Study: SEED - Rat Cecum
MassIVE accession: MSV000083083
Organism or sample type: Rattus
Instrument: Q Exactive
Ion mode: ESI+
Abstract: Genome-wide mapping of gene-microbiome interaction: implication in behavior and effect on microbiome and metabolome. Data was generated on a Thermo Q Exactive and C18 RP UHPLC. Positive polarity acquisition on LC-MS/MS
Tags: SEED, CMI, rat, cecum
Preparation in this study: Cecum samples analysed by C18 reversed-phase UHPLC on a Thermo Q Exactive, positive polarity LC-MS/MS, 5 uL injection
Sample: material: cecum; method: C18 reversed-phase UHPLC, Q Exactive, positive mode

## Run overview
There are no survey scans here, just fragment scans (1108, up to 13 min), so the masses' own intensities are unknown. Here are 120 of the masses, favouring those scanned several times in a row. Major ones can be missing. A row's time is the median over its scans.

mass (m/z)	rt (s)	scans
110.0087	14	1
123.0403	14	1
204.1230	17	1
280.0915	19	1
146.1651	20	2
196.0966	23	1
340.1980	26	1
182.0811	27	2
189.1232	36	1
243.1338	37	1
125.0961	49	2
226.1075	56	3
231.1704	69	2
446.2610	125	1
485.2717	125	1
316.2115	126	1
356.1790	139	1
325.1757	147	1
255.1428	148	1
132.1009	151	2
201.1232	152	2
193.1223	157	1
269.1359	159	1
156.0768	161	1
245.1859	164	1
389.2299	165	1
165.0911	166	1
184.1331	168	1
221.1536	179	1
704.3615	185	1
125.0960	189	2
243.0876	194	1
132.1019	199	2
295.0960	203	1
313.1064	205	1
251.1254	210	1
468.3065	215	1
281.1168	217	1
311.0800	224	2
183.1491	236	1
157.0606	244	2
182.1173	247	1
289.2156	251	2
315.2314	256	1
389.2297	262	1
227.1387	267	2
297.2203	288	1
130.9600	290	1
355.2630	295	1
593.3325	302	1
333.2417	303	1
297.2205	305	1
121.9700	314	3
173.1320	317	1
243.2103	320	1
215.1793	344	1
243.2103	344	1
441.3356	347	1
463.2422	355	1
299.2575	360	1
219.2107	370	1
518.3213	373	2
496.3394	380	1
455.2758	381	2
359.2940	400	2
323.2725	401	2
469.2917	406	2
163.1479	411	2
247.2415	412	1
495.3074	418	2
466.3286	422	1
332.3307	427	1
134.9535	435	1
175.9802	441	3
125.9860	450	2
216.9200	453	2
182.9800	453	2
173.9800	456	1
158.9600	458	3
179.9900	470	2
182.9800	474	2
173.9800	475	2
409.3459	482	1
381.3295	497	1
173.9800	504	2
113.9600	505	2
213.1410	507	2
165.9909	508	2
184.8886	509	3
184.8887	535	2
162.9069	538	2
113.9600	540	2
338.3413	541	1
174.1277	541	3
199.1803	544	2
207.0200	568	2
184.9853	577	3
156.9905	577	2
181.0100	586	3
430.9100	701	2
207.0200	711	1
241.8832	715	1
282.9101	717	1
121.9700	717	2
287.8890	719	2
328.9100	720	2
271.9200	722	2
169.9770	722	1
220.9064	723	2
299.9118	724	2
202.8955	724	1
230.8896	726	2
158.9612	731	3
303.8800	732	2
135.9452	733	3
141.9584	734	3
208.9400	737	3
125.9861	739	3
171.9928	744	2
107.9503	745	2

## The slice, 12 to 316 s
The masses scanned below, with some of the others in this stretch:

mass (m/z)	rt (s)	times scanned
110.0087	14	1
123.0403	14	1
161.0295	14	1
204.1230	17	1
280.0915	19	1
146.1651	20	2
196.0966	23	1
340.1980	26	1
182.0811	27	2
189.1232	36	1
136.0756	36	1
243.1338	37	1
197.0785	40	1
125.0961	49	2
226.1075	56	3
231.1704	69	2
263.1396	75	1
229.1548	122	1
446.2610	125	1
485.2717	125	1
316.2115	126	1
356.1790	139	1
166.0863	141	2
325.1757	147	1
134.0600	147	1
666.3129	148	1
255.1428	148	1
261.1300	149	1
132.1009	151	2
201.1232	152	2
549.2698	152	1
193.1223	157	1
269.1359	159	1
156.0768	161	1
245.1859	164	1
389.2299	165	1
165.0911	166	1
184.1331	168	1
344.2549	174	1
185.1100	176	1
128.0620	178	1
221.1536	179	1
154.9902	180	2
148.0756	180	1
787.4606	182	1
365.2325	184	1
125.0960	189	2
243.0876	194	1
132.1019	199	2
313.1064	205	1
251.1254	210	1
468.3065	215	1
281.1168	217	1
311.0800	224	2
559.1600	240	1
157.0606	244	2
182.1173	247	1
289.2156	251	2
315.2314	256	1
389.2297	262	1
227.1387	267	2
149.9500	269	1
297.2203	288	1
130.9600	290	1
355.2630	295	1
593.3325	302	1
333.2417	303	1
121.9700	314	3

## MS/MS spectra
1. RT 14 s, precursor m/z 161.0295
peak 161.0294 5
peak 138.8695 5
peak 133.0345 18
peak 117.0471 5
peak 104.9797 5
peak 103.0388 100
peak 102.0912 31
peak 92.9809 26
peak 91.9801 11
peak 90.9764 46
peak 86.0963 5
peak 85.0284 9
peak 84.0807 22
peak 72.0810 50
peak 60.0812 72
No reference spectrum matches. No formula scored well. Mass differences fit CO to 133.0345.

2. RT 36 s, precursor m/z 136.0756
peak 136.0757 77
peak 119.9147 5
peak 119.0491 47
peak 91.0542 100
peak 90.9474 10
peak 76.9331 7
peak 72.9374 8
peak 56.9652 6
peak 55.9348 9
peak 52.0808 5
Composition C8H10NO+; not identified further. A better scan would help confirm this. (p = 0.98).
Peak assignments:
  91.0542 C7H7+ loss of CH3NO
  119.0491 C8H7O+ loss of NH3
  136.0757 C8H10NO+ precursor

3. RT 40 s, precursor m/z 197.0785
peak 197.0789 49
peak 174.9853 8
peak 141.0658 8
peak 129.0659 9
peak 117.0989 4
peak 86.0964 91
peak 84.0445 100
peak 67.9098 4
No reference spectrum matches. No formula scored well. Fragments with one fitting formula: 141.0658 C6H9N2O2+, 129.0659 C5H9N2O2+.

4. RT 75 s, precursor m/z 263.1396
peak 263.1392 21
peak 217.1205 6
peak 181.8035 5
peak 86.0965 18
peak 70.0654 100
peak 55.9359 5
Tentatively Prolylyphenylalanine, O=C(O)C(Cc1ccccc1)NC(=O)C1CCCN1 or a related isomer (C14H18N2O3, [M+H]+). (p = 0.64). Class: Carboxylic acids and derivatives. A better scan would help confirm this.
Peak assignments:
  70.0654 C4H8N+ loss of C10H11NO3
  86.0965 C5H12N+ loss of C9H7NO3
  263.1392 C14H19N2O3+ precursor

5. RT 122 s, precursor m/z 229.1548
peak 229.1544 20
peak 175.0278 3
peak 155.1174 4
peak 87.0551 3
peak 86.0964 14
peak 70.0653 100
Best ion formula, uncertain: C11H21N2O3+. (p = 0.61). Class: Carboxylic acids and derivatives.
Peak assignments:
  70.0653 C4H8N+ loss of C7H13NO3
  86.0964 C5H12N+ loss of C6H9NO3
  155.1174 C8H15N2O+ loss of C3H6O2
  229.1544 C11H21N2O3+ precursor
Chance of each structure for C11H20N2O3 [M+H]+:
  Pro-ile, CCC(C)C(NC(=O)C1CCCN1)C(=O)O, p=35%
  other, p=65%

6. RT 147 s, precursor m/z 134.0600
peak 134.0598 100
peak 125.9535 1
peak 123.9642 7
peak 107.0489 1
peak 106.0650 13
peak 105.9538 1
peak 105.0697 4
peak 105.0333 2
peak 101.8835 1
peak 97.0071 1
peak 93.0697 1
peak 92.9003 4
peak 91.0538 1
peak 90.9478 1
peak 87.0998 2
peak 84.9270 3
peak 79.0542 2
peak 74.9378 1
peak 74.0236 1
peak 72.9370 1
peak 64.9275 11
Best ion formula, uncertain: C8H8NO+.

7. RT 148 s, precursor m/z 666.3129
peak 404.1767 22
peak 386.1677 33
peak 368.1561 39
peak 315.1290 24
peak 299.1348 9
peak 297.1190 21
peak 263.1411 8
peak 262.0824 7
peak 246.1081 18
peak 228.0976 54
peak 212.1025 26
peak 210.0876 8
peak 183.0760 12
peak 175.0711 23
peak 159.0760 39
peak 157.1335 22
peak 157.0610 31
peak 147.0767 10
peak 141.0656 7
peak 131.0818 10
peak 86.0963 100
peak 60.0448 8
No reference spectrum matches. No formula scored well. Fragments with one fitting formula: 159.0760 C6H11N2O3+, 157.1335 C8H17N2O+, 157.0610 C6H9N2O3+, 147.0767 C5H11N2O3+, 141.0656 C6H9N2O2+, 131.0818 C5H11N2O2+, 86.0963 C5H12N+, 60.0448 C2H6NO+. Possible markers: 86.0963 (leucine or isoleucine immonium).

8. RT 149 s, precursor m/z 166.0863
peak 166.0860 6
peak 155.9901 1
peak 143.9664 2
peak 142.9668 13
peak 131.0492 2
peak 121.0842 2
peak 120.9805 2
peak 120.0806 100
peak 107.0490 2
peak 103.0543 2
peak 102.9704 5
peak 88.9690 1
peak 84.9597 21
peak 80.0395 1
Likely Phenylalanine, NC(Cc1ccccc1)C(=O)O (C9H11NO2, [M+H]+). A better scan would help confirm this. (p = 0.80).
Peak assignments:
  120.0806 C8H10N+ phenylalanine immonium
  166.0860 C9H12NO2+ precursor
Chance of each structure for C9H11NO2 [M+H]+:
  Phenylalanine, NC(Cc1ccccc1)C(=O)O, p=80%
  other, p=20%

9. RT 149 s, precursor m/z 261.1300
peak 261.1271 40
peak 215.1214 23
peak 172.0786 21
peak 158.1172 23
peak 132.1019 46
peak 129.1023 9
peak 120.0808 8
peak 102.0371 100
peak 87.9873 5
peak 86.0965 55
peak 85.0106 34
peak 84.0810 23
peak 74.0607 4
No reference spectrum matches. No formula scored well. Fragments with one fitting formula: 158.1172 C8H16NO2+.

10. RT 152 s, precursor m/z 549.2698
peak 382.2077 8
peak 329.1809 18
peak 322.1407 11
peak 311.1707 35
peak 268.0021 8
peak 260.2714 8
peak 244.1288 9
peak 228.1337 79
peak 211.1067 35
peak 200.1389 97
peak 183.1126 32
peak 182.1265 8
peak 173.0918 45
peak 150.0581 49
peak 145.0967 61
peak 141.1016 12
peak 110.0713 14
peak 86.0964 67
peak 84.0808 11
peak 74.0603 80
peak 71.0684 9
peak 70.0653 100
Best ion formula, uncertain: C30H37N4O6+. Another ion of the same compound would help confirm this. (p = 0.67).
Peak assignments:
  70.0653 C4H8N+
  74.0603 C3H8NO+
  84.0808 C5H10N+
  86.0964 C5H12N+
  110.0713 C5H8N3+
  141.1016 C7H13N2O+
  145.0967 C6H13N2O2+
  173.0918 C7H13N2O3+
  183.1126 C9H15N2O2+
  200.1389 C9H18N3O2+
  211.1067 C10H15N2O3+
  228.1337 C10H18N3O3+
  244.1288 C10H18N3O4+
  311.1707 C14H23N4O4+
  329.1809 C14H25N4O5+

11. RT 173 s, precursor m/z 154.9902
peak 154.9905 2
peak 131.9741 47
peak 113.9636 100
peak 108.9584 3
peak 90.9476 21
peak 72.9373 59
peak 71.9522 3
Likely inorganic or metal-containing ion. (p = 0.80)

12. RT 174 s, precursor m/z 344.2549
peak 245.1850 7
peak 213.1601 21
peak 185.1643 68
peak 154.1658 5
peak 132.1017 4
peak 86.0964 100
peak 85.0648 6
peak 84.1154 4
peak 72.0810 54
Ion C17H34N3O4+, likely [M+H]+ of C17H33N3O4; structure open. (p = 0.98). Class: Polypeptides.
Peak assignments:
  72.0810 C4H10N+
  85.0648 C5H9O+
  86.0964 C5H12N+
  132.1017 C6H14NO2+
  185.1643 C10H21N2O+ loss of C7H13NO3
  213.1601 C11H21N2O2+ loss of C6H13NO2
  245.1850 C12H25N2O3+ loss of C5H9NO
Chance of each structure for C17H33N3O4 [M+H]+:
  Val-Ile-Ile, CCC(C)C(NC(=O)C(NC(=O)C(N)C(C)C)C(C)CC)C(=O)O, p=6%
  Val-Ile-Leu, CCC(C)C(NC(=O)C(N)C(C)C)C(=O)NC(CC(C)C)C(=O)O, p=4%
  Val-Leu-Ile, CCC(C)C(NC(=O)C(CC(C)C)NC(=O)C(N)C(C)C)C(=O)O, p=3%
  other, p=87%

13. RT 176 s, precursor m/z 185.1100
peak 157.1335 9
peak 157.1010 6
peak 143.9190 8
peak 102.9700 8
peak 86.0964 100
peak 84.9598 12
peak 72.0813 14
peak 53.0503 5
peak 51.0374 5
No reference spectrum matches. Candidate ion formulas, none certain: C9H17N2S+, score 0.19. Fragments with one fitting formula: 86.0964 C5H12N+, 72.0813 C4H10N+. Possible markers: 86.0964 (leucine or isoleucine immonium).

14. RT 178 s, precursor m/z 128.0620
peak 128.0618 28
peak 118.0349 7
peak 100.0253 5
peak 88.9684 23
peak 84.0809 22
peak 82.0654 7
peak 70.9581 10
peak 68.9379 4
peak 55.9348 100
Likely inorganic or metal-containing ion. A better scan would help confirm this. (p = 0.78)

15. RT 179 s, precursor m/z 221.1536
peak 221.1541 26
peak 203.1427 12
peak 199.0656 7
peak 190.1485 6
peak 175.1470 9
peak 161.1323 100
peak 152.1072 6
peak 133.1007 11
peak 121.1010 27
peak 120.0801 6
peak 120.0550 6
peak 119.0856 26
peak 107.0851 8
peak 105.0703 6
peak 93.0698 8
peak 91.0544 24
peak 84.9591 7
Composition C14H21O2+; not identified further. A better scan would help confirm this. (p = 0.94).
Peak assignments:
  91.0544 C7H7+ loss of C7H14O2
  93.0698 C7H9+ loss of C7H12O2
  105.0703 C8H9+ loss of C6H12O2
  107.0851 C8H11+ loss of C6H10O2
  119.0856 C9H11+ loss of C5H10O2
  121.1010 C9H13+ loss of C5H8O2
  133.1007 C10H13+ loss of C4H8O2
  161.1323 C12H17+ loss of C2H4O2
  203.1427 C14H19O+ loss of H2O
  221.1541 C14H21O2+ precursor

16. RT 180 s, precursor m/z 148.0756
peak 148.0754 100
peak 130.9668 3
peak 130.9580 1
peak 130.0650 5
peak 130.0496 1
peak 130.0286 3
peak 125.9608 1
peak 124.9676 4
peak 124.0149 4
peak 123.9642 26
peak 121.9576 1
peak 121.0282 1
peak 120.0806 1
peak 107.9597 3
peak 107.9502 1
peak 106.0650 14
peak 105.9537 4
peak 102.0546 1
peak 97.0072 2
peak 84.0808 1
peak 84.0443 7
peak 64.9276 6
Composition C9H10NO+; not identified further.

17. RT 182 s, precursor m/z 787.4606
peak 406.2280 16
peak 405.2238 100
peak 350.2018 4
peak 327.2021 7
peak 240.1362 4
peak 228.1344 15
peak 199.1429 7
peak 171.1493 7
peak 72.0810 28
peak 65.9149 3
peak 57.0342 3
Best ion formula, uncertain: C42H68NaO12+. (p = 0.81).
Peak assignments:
  327.2021 C14H31O8+
  405.2238 C21H34NaO6+

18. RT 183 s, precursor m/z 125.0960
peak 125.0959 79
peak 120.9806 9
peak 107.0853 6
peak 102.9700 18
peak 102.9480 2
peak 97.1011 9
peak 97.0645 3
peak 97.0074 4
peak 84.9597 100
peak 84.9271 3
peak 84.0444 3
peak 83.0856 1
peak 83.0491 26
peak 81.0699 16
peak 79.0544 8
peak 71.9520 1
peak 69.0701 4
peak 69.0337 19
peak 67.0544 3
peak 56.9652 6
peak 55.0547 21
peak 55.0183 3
Ion C8H13O+, likely [M+H]+ of C8H12O; structure open.

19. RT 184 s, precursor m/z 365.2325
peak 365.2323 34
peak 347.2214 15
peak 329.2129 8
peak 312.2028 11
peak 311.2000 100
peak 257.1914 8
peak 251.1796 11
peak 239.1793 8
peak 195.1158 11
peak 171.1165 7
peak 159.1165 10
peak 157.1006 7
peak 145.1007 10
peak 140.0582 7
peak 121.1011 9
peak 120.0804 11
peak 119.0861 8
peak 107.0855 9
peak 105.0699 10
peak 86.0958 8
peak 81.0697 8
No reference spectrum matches. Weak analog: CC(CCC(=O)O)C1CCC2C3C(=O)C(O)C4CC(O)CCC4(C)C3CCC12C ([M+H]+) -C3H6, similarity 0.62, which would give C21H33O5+. Candidate ion formulas, none certain: C21H33O5+, score 0.77; C22H29N4O+, score 0.22. If C21H33O5+: peaks explained: 347.2214 C21H31O4+, 311.2000 C21H27O2+, 251.1796 C19H23+, 239.1793 C18H23+, 195.1158 C15H15+, 171.1165 C13H15+, 159.1165 C12H15+, 157.1006 C12H13+, 145.1007 C11H13+, 121.1011 C9H13+, 119.0861 C9H11+, 107.0855 C8H11+, 105.0699 C8H9+, 81.0697 C6H9+. Mass differences fit H2O to 347.2214, 3 H2O to 311.2000.

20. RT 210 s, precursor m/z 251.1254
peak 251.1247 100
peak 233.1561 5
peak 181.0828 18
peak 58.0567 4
Best ion formula, uncertain: C12H20NaO4+. (p = 0.90).
Peak assignments:
  181.0828 C8H14NaO3+ loss of C4H6O
  251.1247 C12H20NaO4+ precursor

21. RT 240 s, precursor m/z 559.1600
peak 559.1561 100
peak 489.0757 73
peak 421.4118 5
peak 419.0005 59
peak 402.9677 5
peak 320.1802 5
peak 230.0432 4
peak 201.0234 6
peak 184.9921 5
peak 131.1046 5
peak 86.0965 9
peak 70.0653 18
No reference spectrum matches. No formula scored well. Fragments with one fitting formula: 86.0965 C5H12N+, 70.0653 C4H8N+. Possible markers: 70.0653 (proline immonium).

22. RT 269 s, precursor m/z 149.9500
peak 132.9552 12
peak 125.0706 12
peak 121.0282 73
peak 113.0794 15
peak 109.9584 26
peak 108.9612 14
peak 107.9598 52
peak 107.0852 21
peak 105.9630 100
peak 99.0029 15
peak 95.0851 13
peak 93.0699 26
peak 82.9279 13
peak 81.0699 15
Likely inorganic or metal-containing ion. (p = 0.80)

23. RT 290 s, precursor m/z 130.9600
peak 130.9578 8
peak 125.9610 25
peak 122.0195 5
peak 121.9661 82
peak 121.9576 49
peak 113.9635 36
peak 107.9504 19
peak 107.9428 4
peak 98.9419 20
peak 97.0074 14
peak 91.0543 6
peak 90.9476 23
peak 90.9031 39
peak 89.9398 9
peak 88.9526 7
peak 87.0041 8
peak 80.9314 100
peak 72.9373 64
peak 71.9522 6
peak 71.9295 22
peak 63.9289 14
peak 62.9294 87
Likely inorganic or metal-containing ion. (p = 0.80)

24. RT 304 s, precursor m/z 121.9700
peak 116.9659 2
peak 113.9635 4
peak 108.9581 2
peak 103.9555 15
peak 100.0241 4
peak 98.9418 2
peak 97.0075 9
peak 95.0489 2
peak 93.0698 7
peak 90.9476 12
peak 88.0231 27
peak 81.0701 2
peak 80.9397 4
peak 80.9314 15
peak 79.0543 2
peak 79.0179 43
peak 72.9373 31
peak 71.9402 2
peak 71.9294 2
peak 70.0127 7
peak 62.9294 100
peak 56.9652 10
Likely inorganic or metal-containing ion. (p = 0.80)

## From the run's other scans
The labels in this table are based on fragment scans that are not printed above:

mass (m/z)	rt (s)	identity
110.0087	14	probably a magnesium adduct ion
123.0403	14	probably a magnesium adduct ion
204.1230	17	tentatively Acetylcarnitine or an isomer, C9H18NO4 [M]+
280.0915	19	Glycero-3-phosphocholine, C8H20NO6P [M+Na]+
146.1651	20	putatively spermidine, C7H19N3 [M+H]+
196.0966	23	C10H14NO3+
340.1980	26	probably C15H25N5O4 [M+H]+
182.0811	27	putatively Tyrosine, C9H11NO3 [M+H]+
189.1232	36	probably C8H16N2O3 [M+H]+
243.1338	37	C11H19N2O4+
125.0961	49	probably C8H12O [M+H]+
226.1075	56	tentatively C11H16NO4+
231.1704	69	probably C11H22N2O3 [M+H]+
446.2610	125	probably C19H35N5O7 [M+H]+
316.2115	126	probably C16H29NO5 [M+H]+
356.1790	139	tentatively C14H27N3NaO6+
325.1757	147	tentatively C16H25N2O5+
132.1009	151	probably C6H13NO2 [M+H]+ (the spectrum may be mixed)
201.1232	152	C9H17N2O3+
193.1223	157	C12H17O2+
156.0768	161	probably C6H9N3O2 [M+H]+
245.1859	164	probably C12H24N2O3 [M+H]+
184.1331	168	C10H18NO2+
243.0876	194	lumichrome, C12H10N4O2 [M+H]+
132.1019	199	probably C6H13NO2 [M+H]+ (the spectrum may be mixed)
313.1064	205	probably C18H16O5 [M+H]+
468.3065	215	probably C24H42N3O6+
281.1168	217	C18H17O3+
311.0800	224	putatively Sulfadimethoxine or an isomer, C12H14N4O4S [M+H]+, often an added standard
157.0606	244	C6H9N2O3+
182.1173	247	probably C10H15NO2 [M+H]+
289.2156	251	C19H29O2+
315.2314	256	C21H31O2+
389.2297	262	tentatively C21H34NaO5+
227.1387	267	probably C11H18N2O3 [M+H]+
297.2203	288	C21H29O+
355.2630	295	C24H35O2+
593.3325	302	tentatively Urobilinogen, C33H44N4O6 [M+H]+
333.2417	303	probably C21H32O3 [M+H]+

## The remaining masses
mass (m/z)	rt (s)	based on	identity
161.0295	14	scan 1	unassigned
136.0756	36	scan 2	probably C8H10NO+
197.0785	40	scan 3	unassigned
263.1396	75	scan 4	tentatively Prolylyphenylalanine or an isomer, C14H18N2O3 [M+H]+
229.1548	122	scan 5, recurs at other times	tentatively C11H21N2O3+ (perhaps background, or a peak's tail)
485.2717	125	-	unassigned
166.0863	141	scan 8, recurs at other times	likely Phenylalanine, C9H11NO2 [M+H]+ (perhaps background, or a peak's tail)
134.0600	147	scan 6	tentatively C8H8NO+
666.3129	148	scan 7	unassigned
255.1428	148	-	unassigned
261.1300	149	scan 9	unassigned
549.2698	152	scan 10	tentatively C30H37N4O6+
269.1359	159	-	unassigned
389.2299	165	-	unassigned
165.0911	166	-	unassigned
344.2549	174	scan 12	probably C17H33N3O4 [M+H]+
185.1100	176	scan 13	unassigned
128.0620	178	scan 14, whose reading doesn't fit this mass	unassigned
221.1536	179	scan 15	probably C14H21O2+
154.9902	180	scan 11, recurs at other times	probably an inorganic or metal-containing ion (perhaps background, or a peak's tail)
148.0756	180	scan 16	probably C9H10NO+
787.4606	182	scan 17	tentatively C42H68NaO12+
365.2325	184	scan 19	unassigned
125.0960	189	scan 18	probably C8H12O [M+H]+
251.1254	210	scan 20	tentatively C12H20NaO4+
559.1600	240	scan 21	unassigned
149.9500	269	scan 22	probably an inorganic or metal-containing ion
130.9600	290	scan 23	probably an inorganic or metal-containing ion
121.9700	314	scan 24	probably an inorganic or metal-containing ion